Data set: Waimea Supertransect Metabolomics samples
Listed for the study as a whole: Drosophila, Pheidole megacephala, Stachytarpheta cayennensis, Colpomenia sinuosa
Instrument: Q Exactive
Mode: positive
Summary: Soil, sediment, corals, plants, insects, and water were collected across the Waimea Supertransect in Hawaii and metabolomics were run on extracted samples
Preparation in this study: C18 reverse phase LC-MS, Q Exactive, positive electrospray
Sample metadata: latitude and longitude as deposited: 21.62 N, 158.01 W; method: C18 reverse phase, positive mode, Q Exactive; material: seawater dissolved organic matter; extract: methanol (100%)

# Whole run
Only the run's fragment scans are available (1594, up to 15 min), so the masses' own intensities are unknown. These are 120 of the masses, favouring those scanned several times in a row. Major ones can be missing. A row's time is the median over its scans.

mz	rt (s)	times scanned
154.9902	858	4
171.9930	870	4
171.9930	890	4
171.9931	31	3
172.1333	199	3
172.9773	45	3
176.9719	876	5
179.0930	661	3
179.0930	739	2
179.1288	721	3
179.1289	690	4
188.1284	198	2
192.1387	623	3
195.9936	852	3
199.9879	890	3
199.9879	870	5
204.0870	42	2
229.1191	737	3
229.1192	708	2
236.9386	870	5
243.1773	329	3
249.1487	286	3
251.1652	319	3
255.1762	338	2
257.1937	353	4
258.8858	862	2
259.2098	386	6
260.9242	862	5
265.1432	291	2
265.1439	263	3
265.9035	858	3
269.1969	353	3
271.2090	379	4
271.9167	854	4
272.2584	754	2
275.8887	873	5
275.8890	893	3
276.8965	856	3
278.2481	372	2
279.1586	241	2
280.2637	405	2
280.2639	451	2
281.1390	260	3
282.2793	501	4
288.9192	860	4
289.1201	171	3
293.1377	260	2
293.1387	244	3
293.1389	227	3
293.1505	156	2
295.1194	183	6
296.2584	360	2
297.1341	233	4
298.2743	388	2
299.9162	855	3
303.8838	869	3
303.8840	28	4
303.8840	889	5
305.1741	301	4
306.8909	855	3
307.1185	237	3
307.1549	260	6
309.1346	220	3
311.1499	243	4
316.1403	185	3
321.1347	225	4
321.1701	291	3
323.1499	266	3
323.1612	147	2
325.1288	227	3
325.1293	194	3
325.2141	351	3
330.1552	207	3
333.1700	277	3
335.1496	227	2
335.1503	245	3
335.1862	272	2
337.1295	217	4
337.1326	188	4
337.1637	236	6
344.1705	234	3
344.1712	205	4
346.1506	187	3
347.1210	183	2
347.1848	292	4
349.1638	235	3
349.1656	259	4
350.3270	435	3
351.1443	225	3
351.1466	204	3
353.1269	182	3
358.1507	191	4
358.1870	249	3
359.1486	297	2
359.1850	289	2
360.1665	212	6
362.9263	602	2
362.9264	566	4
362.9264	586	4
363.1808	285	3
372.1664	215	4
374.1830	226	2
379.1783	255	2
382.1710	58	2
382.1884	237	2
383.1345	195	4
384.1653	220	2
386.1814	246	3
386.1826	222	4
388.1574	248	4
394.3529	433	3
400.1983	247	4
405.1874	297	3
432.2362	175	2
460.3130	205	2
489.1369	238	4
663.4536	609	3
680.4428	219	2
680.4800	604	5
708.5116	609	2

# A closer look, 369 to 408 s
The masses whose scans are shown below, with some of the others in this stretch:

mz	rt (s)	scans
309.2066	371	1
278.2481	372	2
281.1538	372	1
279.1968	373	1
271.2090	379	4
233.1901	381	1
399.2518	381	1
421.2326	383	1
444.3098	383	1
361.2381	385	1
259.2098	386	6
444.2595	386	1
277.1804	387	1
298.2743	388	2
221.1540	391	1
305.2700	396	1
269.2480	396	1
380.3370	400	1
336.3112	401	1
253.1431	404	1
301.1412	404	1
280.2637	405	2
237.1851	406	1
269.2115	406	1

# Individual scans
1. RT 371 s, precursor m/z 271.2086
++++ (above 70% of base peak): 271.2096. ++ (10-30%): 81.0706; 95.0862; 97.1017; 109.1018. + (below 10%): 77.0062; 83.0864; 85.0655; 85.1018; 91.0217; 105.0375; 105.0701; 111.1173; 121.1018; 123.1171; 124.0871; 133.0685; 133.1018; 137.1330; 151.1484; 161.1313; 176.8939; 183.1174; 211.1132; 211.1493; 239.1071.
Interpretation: Likely formula C16H30OS ([M+H]+, ion C16H31OS+). (p = 0.84).
Peak formulas, by exact mass:
  m/z 77.0062 C2H5OS+ (loss of C14H26)
  m/z 81.0706 C6H9+ (loss of C10H22OS)
  m/z 83.0864 C6H11+ (loss of C10H20OS)
  m/z 85.0655 C5H9O+ (loss of C11H22S)
  m/z 85.1018 C6H13+ (loss of C10H18OS)
  m/z 91.0217 C3H7OS+ (loss of C13H24)
  m/z 95.0862 C7H11+ (loss of C9H20OS)
  m/z 97.1017 C7H13+ (loss of C9H18OS)
  m/z 105.0375 C4H9OS+ (loss of C12H22)
  m/z 105.0701 C8H9+
  m/z 109.1018 C8H13+ (loss of C8H18OS)
  m/z 111.1173 C8H15+ (loss of C8H16OS)
  m/z 121.1018 C9H13+
  m/z 123.1171 C9H15+ (loss of C7H16OS)
  m/z 133.0685 C6H13OS+ (loss of C10H18)
  m/z 133.1018 C10H13+
  m/z 137.1330 C10H17+ (loss of C6H14OS)
  m/z 151.1484 C11H19+ (loss of C5H12OS)
  m/z 271.2096 precursor

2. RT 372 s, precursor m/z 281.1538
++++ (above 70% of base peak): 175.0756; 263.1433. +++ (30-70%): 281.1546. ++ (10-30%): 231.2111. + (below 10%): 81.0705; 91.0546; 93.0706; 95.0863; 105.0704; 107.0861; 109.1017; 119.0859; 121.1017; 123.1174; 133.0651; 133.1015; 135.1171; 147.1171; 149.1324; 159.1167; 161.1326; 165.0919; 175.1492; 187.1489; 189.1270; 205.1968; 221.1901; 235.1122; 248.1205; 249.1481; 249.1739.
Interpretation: Composition C19H21O2+; not identified further. (p = 0.99).
Peak formulas, by exact mass:
  m/z 81.0705 C6H9+
  m/z 91.0546 C7H7+ (loss of C12H14O2)
  m/z 93.0706 C7H9+ (loss of C12H12O2)
  m/z 95.0863 C7H11+ (loss of C12H10O2)
  m/z 107.0861 C8H11+ (loss of C11H10O2)
  m/z 109.1017 C8H13+ (loss of C11H8O2)
  m/z 119.0859 C9H11+ (loss of C10H10O2)
  m/z 121.1017 C9H13+ (loss of C10H8O2)
  m/z 133.1015 C10H13+ (loss of C9H8O2)
  m/z 135.1171 C10H15+ (loss of C9H6O2)
  m/z 147.1171 C11H15+ (loss of C8H6O2)
  m/z 149.1324 C11H17+ (loss of C8H4O2)
  m/z 161.1326 C12H17+ (loss of C7H4O2)
  m/z 175.0756 C11H11O2+ (loss of C8H10)
  m/z 235.1122 C17H15O+ (loss of C2H6O)
  m/z 263.1433 C19H19O+ (loss of H2O)
  m/z 281.1546 precursor

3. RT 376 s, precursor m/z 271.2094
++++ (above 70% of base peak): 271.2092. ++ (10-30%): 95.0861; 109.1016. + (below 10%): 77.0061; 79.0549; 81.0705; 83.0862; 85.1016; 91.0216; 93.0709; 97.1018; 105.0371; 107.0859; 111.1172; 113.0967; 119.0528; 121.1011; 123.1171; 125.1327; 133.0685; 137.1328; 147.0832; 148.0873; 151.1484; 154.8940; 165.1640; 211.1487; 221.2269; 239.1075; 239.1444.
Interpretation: Likely formula C16H30OS ([M+H]+, ion C16H31OS+). (p = 0.87).
Peak formulas, by exact mass:
  m/z 77.0061 C2H5OS+ (loss of C14H26)
  m/z 79.0549 C6H7+
  m/z 81.0705 C6H9+ (loss of C10H22OS)
  m/z 83.0862 C6H11+ (loss of C10H20OS)
  m/z 85.1016 C6H13+ (loss of C10H18OS)
  m/z 91.0216 C3H7OS+ (loss of C13H24)
  m/z 93.0709 C7H9+
  m/z 95.0861 C7H11+ (loss of C9H20OS)
  m/z 97.1018 C7H13+ (loss of C9H18OS)
  m/z 105.0371 C4H9OS+ (loss of C12H22)
  m/z 107.0859 C8H11+
  m/z 109.1016 C8H13+ (loss of C8H18OS)
  m/z 111.1172 C8H15+ (loss of C8H16OS)
  m/z 113.0967 C7H13O+ (loss of C9H18S)
  m/z 119.0528 C5H11OS+ (loss of C11H20)
  m/z 121.1011 C9H13+
  m/z 123.1171 C9H15+ (loss of C7H16OS)
  m/z 125.1327 C9H17+ (loss of C7H14OS)
  m/z 133.0685 C6H13OS+ (loss of C10H18)
  m/z 137.1328 C10H17+ (loss of C6H14OS)
  m/z 147.0832 C7H15OS+ (loss of C9H16)
  m/z 151.1484 C11H19+ (loss of C5H12OS)
  m/z 165.1640 C12H21+ (loss of C4H10OS)
  m/z 221.2269 C16H29+ (loss of H2OS)
  m/z 271.2092 precursor

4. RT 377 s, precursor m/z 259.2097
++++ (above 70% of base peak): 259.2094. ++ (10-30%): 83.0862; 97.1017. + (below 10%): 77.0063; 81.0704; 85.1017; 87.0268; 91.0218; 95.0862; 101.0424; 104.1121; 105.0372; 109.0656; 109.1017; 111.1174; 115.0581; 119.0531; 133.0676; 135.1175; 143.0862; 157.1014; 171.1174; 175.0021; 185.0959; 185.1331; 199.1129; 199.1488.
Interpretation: Likely formula C15H30OS ([M+H]+, ion C15H31OS+). (p = 0.89).
Peak formulas, by exact mass:
  m/z 77.0063 C2H5OS+ (loss of C13H26)
  m/z 81.0704 C6H9+
  m/z 83.0862 C6H11+ (loss of C9H20OS)
  m/z 85.1017 C6H13+ (loss of C9H18OS)
  m/z 87.0268 C4H7S+ (loss of C11H24O)
  m/z 91.0218 C3H7OS+ (loss of C12H24)
  m/z 95.0862 C7H11+
  m/z 97.1017 C7H13+ (loss of C8H18OS)
  m/z 101.0424 C5H9S+ (loss of C10H22O)
  m/z 105.0372 C4H9OS+ (loss of C11H22)
  m/z 109.1017 C8H13+
  m/z 111.1174 C8H15+ (loss of C7H16OS)
  m/z 115.0581 C6H11S+ (loss of C9H20O)
  m/z 119.0531 C5H11OS+ (loss of C10H20)
  m/z 133.0676 C6H13OS+ (loss of C9H18)
  m/z 135.1175 C10H15+
  m/z 259.2094 precursor

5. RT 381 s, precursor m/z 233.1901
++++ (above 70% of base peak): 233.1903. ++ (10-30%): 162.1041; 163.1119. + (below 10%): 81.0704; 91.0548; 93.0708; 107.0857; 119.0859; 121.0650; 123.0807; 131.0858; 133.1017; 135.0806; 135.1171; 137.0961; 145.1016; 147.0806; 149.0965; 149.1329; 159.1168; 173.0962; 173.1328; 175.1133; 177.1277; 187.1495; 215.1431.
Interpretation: Composition C16H25O+; not identified further. (p = 1.00).
Peak formulas, by exact mass:
  m/z 91.0548 C7H7+ (loss of C9H18O)
  m/z 93.0708 C7H9+ (loss of C9H16O)
  m/z 107.0857 C8H11+ (loss of C8H14O)
  m/z 119.0859 C9H11+ (loss of C7H14O)
  m/z 121.0650 C8H9O+ (loss of C8H16)
  m/z 123.0807 C8H11O+ (loss of C8H14)
  m/z 135.0806 C9H11O+ (loss of C7H14)
  m/z 135.1171 C10H15+ (loss of C6H10O)
  m/z 137.0961 C9H13O+ (loss of C7H12)
  m/z 145.1016 C11H13+ (loss of C5H12O)
  m/z 147.0806 C10H11O+ (loss of C6H14)
  m/z 149.0965 C10H13O+ (loss of C6H12)
  m/z 149.1329 C11H17+ (loss of C5H8O)
  m/z 159.1168 C12H15+ (loss of C4H10O)
  m/z 162.1041 C11H14O+•
  m/z 163.1119 C11H15O+ (loss of C5H10)
  m/z 173.1328 C13H17+ (loss of C3H8O)
  m/z 177.1277 C12H17O+ (loss of C4H8)
  m/z 187.1495 C14H19+ (loss of C2H6O)
  m/z 233.1903 precursor

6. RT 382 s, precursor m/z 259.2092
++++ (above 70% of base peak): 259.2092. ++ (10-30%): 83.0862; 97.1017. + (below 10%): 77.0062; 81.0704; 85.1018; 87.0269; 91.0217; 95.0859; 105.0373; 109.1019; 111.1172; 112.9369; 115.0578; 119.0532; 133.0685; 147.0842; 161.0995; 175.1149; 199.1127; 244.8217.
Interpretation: Likely formula C15H30OS ([M+H]+, ion C15H31OS+). (p = 0.90).
Peak formulas, by exact mass:
  m/z 77.0062 C2H5OS+ (loss of C13H26)
  m/z 81.0704 C6H9+
  m/z 83.0862 C6H11+ (loss of C9H20OS)
  m/z 85.1018 C6H13+ (loss of C9H18OS)
  m/z 87.0269 C4H7S+ (loss of C11H24O)
  m/z 91.0217 C3H7OS+ (loss of C12H24)
  m/z 95.0859 C7H11+
  m/z 97.1017 C7H13+ (loss of C8H18OS)
  m/z 105.0373 C4H9OS+ (loss of C11H22)
  m/z 109.1019 C8H13+
  m/z 111.1172 C8H15+ (loss of C7H16OS)
  m/z 115.0578 C6H11S+ (loss of C9H20O)
  m/z 119.0532 C5H11OS+ (loss of C10H20)
  m/z 133.0685 C6H13OS+ (loss of C9H18)
  m/z 147.0842 C7H15OS+ (loss of C8H16)
  m/z 161.0995 C8H17OS+ (loss of C7H14)
  m/z 175.1149 C9H19OS+ (loss of C6H12)
  m/z 259.2092 precursor

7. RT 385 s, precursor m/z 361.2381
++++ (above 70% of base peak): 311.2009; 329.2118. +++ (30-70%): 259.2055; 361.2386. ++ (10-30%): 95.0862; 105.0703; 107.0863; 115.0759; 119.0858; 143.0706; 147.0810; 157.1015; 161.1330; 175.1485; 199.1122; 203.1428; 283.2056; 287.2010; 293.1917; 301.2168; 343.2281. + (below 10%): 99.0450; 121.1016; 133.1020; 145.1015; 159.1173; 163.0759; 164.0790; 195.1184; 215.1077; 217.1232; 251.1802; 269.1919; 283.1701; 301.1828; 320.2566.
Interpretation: Composition C22H33O4+; not identified further. (p = 0.99).
Peak formulas, by exact mass:
  m/z 95.0862 C7H11+
  m/z 99.0450 C5H7O2+
  m/z 105.0703 C8H9+
  m/z 107.0863 C8H11+
  m/z 115.0759 C6H11O2+
  m/z 119.0858 C9H11+
  m/z 121.1016 C9H13+
  m/z 133.1020 C10H13+
  m/z 143.0706 C7H11O3+
  m/z 145.1015 C11H13+
  m/z 147.0810 C10H11O+
  m/z 157.1015 C12H13+
  m/z 159.1173 C12H15+
  m/z 161.1330 C12H17+
  m/z 163.0759 C10H11O2+ (loss of C12H22O2)
  m/z 175.1485 C13H19+ (loss of C9H14O4)
  m/z 195.1184 C15H15+
  m/z 199.1122 C14H15O+ (loss of C8H18O3)
  m/z 203.1428 C14H19O+ (loss of C8H14O3)
  m/z 215.1077 C14H15O2+ (loss of C8H18O2)
  m/z 217.1232 C14H17O2+ (loss of C8H16O2)
  m/z 251.1802 C19H23+
  m/z 259.2055 C18H27O+ (loss of C4H6O3)
  m/z 269.1919 C19H25O+ (loss of C3H8O3)
  m/z 283.1701 C19H23O2+
  m/z 283.2056 C20H27O+ (loss of C2H6O3)
  m/z 287.2010 C19H27O2+ (loss of C3H6O2)
  m/z 293.1917 C21H25O+
  m/z 301.1828 C19H25O3+ (loss of C3H8O)
  m/z 301.2168 C20H29O2+ (loss of C2H4O2)
  m/z 311.2009 C21H27O2+
  m/z 329.2118 C21H29O3+ (loss of CH4O)
  m/z 343.2281 C22H31O3+ (loss of H2O)
  m/z 361.2386 precursor

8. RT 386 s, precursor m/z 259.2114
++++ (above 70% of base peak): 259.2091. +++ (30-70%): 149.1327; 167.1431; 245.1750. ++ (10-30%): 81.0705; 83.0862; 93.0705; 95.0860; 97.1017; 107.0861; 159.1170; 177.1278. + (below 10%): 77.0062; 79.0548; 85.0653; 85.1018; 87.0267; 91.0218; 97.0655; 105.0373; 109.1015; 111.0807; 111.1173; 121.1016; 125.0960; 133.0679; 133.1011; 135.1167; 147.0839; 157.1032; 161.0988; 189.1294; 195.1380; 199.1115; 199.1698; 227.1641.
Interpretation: Likely formula C15H30OS ([M+H]+, ion C15H31OS+). This scan alone may not settle the call. (p = 0.75).
Peak formulas, by exact mass:
  m/z 77.0062 C2H5OS+ (loss of C13H26)
  m/z 79.0548 C6H7+
  m/z 81.0705 C6H9+
  m/z 83.0862 C6H11+ (loss of C9H20OS)
  m/z 85.0653 C5H9O+ (loss of C10H22S)
  m/z 85.1018 C6H13+ (loss of C9H18OS)
  m/z 87.0267 C4H7S+ (loss of C11H24O)
  m/z 91.0218 C3H7OS+ (loss of C12H24)
  m/z 93.0705 C7H9+
  m/z 95.0860 C7H11+
  m/z 97.0655 C6H9O+
  m/z 97.1017 C7H13+ (loss of C8H18OS)
  m/z 105.0373 C4H9OS+ (loss of C11H22)
  m/z 107.0861 C8H11+
  m/z 109.1015 C8H13+
  m/z 111.0807 C7H11O+
  m/z 111.1173 C8H15+ (loss of C7H16OS)
  m/z 121.1016 C9H13+
  m/z 135.1167 C10H15+
  m/z 147.0839 C7H15OS+ (loss of C8H16)
  m/z 167.1431 C11H19O+
  m/z 259.2091 precursor

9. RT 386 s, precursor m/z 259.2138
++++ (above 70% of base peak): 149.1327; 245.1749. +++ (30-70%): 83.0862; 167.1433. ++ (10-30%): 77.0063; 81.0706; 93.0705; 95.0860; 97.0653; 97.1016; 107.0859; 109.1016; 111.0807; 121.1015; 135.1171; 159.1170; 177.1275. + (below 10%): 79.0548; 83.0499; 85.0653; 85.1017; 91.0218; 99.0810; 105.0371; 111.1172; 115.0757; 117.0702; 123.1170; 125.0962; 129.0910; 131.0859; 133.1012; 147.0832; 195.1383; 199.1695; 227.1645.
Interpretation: Low-mass fragments fit 149.1327 C11H17+, 135.1171 C10H15+, 123.1170 C9H15+, 121.1015 C9H13+, 109.1016 C8H13+, 107.0859 C8H11+, 97.1016 C7H13+, 95.0860 C7H11+, 93.0705 C7H9+, 85.1017 C6H13+, 83.0862 C6H11+, 81.0706 C6H9+, 79.0548 C6H7+.

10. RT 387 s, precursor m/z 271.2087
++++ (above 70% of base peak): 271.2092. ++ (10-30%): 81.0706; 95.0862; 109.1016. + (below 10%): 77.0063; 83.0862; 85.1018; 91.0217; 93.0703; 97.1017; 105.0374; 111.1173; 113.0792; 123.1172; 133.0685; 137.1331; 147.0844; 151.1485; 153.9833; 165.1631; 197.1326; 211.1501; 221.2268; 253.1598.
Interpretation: Likely formula C16H30OS ([M+H]+, ion C16H31OS+). (p = 0.86).
Peak formulas, by exact mass:
  m/z 77.0063 C2H5OS+ (loss of C14H26)
  m/z 81.0706 C6H9+ (loss of C10H22OS)
  m/z 83.0862 C6H11+ (loss of C10H20OS)
  m/z 85.1018 C6H13+ (loss of C10H18OS)
  m/z 91.0217 C3H7OS+ (loss of C13H24)
  m/z 93.0703 C7H9+
  m/z 95.0862 C7H11+ (loss of C9H20OS)
  m/z 97.1017 C7H13+ (loss of C9H18OS)
  m/z 105.0374 C4H9OS+ (loss of C12H22)
  m/z 109.1016 C8H13+ (loss of C8H18OS)
  m/z 111.1173 C8H15+ (loss of C8H16OS)
  m/z 123.1172 C9H15+ (loss of C7H16OS)
  m/z 133.0685 C6H13OS+ (loss of C10H18)
  m/z 137.1331 C10H17+ (loss of C6H14OS)
  m/z 147.0844 C7H15OS+ (loss of C9H16)
  m/z 151.1485 C11H19+ (loss of C5H12OS)
  m/z 165.1631 C12H21+ (loss of C4H10OS)
  m/z 221.2268 C16H29+ (loss of H2OS)
  m/z 271.2092 precursor

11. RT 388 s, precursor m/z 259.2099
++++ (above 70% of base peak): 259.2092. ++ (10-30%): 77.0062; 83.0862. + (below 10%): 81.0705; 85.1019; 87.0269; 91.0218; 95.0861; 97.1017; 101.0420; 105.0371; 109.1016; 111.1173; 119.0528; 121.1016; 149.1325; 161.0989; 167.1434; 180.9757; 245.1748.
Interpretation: Ion formula probably C15H31OS+. (p = 0.61).
Peak formulas, by exact mass:
  m/z 77.0062 C2H5OS+ (loss of C13H26)
  m/z 81.0705 C6H9+
  m/z 83.0862 C6H11+ (loss of C9H20OS)
  m/z 85.1019 C6H13+ (loss of C9H18OS)
  m/z 87.0269 C4H7S+ (loss of C11H24O)
  m/z 91.0218 C3H7OS+ (loss of C12H24)
  m/z 95.0861 C7H11+
  m/z 97.1017 C7H13+ (loss of C8H18OS)
  m/z 101.0420 C5H9S+ (loss of C10H22O)
  m/z 105.0371 C4H9OS+ (loss of C11H22)
  m/z 109.1016 C8H13+
  m/z 111.1173 C8H15+ (loss of C7H16OS)
  m/z 119.0528 C5H11OS+ (loss of C10H20)
  m/z 121.1016 C9H13+
  m/z 161.0989 C8H17OS+ (loss of C7H14)
  m/z 167.1434 C11H19O+
  m/z 259.2092 precursor

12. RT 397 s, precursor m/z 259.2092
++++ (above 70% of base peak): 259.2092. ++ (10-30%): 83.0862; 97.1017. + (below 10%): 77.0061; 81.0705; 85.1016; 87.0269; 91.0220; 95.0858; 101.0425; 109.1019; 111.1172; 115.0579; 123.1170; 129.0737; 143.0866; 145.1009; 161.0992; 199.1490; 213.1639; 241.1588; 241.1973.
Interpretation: Likely formula C15H30OS ([M+H]+, ion C15H31OS+). (p = 0.89).
Peak formulas, by exact mass:
  m/z 77.0061 C2H5OS+ (loss of C13H26)
  m/z 81.0705 C6H9+
  m/z 83.0862 C6H11+ (loss of C9H20OS)
  m/z 85.1016 C6H13+ (loss of C9H18OS)
  m/z 87.0269 C4H7S+ (loss of C11H24O)
  m/z 91.0220 C3H7OS+ (loss of C12H24)
  m/z 95.0858 C7H11+
  m/z 97.1017 C7H13+ (loss of C8H18OS)
  m/z 101.0425 C5H9S+ (loss of C10H22O)
  m/z 109.1019 C8H13+
  m/z 111.1172 C8H15+ (loss of C7H16OS)
  m/z 115.0579 C6H11S+ (loss of C9H20O)
  m/z 123.1170 C9H15+
  m/z 129.0737 C7H13S+ (loss of C8H18O)
  m/z 161.0992 C8H17OS+ (loss of C7H14)
  m/z 259.2092 precursor

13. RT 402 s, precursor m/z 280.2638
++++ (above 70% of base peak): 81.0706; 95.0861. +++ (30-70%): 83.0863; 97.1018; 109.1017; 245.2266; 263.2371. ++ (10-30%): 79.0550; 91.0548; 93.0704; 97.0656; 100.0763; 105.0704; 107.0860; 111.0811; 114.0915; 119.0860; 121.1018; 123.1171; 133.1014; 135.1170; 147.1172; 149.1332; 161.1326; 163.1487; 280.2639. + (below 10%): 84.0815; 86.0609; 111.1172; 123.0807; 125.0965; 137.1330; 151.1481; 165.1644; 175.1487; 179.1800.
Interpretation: Probably FA 18:2 amide, C18H33NO, as [M+H]+. (p = 0.79).
Peak formulas, by exact mass:
  m/z 79.0550 C6H7+
  m/z 81.0706 C6H9+ (loss of C12H25NO)
  m/z 83.0863 C6H11+ (loss of C12H23NO)
  m/z 84.0815 C5H10N+ (loss of C13H24O)
  m/z 86.0609 C4H8NO+ (loss of C14H26)
  m/z 91.0548 C7H7+
  m/z 93.0704 C7H9+ (loss of C11H25NO)
  m/z 95.0861 C7H11+ (loss of C11H23NO)
  m/z 97.0656 C6H9O+ (loss of C12H25N)
  m/z 97.1018 C7H13+ (loss of C11H21NO)
  m/z 100.0763 C5H10NO+ (loss of C13H24)
  m/z 105.0704 C8H9+
  m/z 107.0860 C8H11+ (loss of C10H23NO)
  m/z 109.1017 C8H13+ (loss of C10H21NO)
  m/z 111.0811 C7H11O+ (loss of C11H23N)
  m/z 111.1172 C8H15+ (loss of C10H19NO)
  m/z 114.0915 C6H12NO+ (loss of C12H22)
  m/z 119.0860 C9H11+
  m/z 121.1018 C9H13+ (loss of C9H21NO)
  m/z 123.0807 C8H11O+ (loss of C10H23N)
  m/z 123.1171 C9H15+ (loss of C9H19NO)
  m/z 125.0965 C8H13O+ (loss of C10H21N)
  m/z 133.1014 C10H13+
  m/z 135.1170 C10H15+ (loss of C8H19NO)
  m/z 137.1330 C10H17+ (loss of C8H17NO)
  m/z 147.1172 C11H15+
  m/z 149.1332 C11H17+ (loss of C7H17NO)
  m/z 151.1481 C11H19+ (loss of C7H15NO)
  m/z 163.1487 C12H19+ (loss of C6H15NO)
  m/z 165.1644 C12H21+ (loss of C6H13NO)
  m/z 179.1800 C13H23+ (loss of C5H11NO)
  m/z 245.2266 C18H29+ (loss of H2O + NH3)
  m/z 263.2371 C18H31O+ (loss of NH3)
  m/z 280.2639 precursor

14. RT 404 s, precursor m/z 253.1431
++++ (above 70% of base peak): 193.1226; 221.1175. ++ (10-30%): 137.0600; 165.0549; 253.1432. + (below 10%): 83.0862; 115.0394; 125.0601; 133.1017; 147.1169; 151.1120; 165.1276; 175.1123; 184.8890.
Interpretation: Likely formula C14H20O4 ([M+H]+, ion C14H21O4+). (p = 0.98).
Structure candidates for C14H20O4 [M+H]+, most likely first:
  COC(=O)CCC(=O)C1=C(C)C(=O)CCC1(C)C (in silico) (0.09)
  COC(=O)C1(C)CC2C(=O)CC1(C)C(=O)C2(C)C (0.07)
  other (0.84)
Peak formulas, by exact mass:
  m/z 83.0862 C6H11+ (loss of C8H10O4)
  m/z 115.0394 C5H7O3+ (loss of C9H14O)
  m/z 137.0600 C8H9O2+ (loss of C6H12O2)
  m/z 165.0549 C9H9O3+ (loss of C5H12O)
  m/z 193.1226 C12H17O2+ (loss of C2H4O2)
  m/z 221.1175 C13H17O3+ (loss of CH4O)
  m/z 253.1432 precursor

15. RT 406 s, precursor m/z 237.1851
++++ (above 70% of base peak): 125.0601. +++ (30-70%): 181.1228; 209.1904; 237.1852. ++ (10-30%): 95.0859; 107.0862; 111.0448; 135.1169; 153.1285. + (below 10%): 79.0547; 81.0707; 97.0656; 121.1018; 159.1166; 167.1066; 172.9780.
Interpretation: Likely formula C15H24O2 ([M+H]+, ion C15H25O2+). (p = 0.77).
Peak formulas, by exact mass:
  m/z 79.0547 C6H7+ (loss of C9H18O2)
  m/z 81.0707 C6H9+ (loss of C9H16O2)
  m/z 95.0859 C7H11+ (loss of C8H14O2)
  m/z 97.0656 C6H9O+ (loss of C9H16O)
  m/z 107.0862 C8H11+ (loss of C7H14O2)
  m/z 111.0448 C6H7O2+ (loss of C9H18)
  m/z 121.1018 C9H13+ (loss of C6H12O2)
  m/z 125.0601 C7H9O2+ (loss of C8H16)
  m/z 135.1169 C10H15+ (loss of C5H10O2)
  m/z 153.1285 C10H17O+ (loss of C5H8O)
  m/z 159.1166 C12H15+
  m/z 167.1066 C10H15O2+ (loss of C5H10)
  m/z 181.1228 C11H17O2+ (loss of C4H8)
  m/z 209.1904 C14H25O+ (loss of CO)
  m/z 237.1852 precursor

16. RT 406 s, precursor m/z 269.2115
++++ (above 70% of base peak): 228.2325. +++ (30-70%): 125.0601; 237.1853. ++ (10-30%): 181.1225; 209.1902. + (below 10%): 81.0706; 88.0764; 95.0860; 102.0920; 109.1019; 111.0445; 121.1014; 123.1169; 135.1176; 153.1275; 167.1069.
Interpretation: Likely formula C16H28O3 ([M+H]+, ion C16H29O3+). (p = 0.84).
Peak formulas, by exact mass:
  m/z 125.0601 C7H9O2+ (loss of C9H20O)
  m/z 135.1176 C10H15+ (loss of C6H14O3)
  m/z 153.1275 C10H17O+ (loss of C6H12O2)
  m/z 181.1225 C11H17O2+ (loss of C5H12O)
  m/z 209.1902 C14H25O+ (loss of C2H4O2)
  m/z 237.1853 C15H25O2+ (loss of CH4O)

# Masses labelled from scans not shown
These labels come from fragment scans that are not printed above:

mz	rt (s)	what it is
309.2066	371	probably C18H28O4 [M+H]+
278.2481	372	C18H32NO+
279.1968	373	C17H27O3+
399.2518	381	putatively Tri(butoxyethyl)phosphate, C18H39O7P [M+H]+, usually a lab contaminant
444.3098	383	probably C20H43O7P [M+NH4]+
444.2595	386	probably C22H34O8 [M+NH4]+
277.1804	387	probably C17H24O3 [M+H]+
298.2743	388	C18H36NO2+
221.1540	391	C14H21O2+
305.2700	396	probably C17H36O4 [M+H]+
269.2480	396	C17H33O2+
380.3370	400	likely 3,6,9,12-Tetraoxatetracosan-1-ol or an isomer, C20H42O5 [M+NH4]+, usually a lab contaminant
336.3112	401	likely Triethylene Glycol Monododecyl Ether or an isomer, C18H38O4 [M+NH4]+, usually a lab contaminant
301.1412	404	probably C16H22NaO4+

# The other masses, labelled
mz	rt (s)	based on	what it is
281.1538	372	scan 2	C19H21O2+
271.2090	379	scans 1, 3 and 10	probably C16H30OS [M+H]+
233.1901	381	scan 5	C16H25O+
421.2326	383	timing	probably [M+Na]+ of the molecule that gives 399.2518 (putatively Tri(butoxyethyl)phosphate), usually a lab contaminant
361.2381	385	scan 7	C22H33O4+
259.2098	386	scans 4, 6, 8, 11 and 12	probably C15H30OS [M+H]+
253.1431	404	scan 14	probably C14H20O4 [M+H]+
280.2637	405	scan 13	likely FA 18:2 amide, C18H33NO [M+H]+
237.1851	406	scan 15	probably C15H24O2 [M+H]+
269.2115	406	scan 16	probably C16H28O3 [M+H]+

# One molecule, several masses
- At 381 s, 2 masses probably come from one molecule, putatively Tri(butoxyethyl)phosphate (C18H39O7P), usually a lab contaminant: 399.2518 [M+H]+ and 421.2326 [M+Na]+.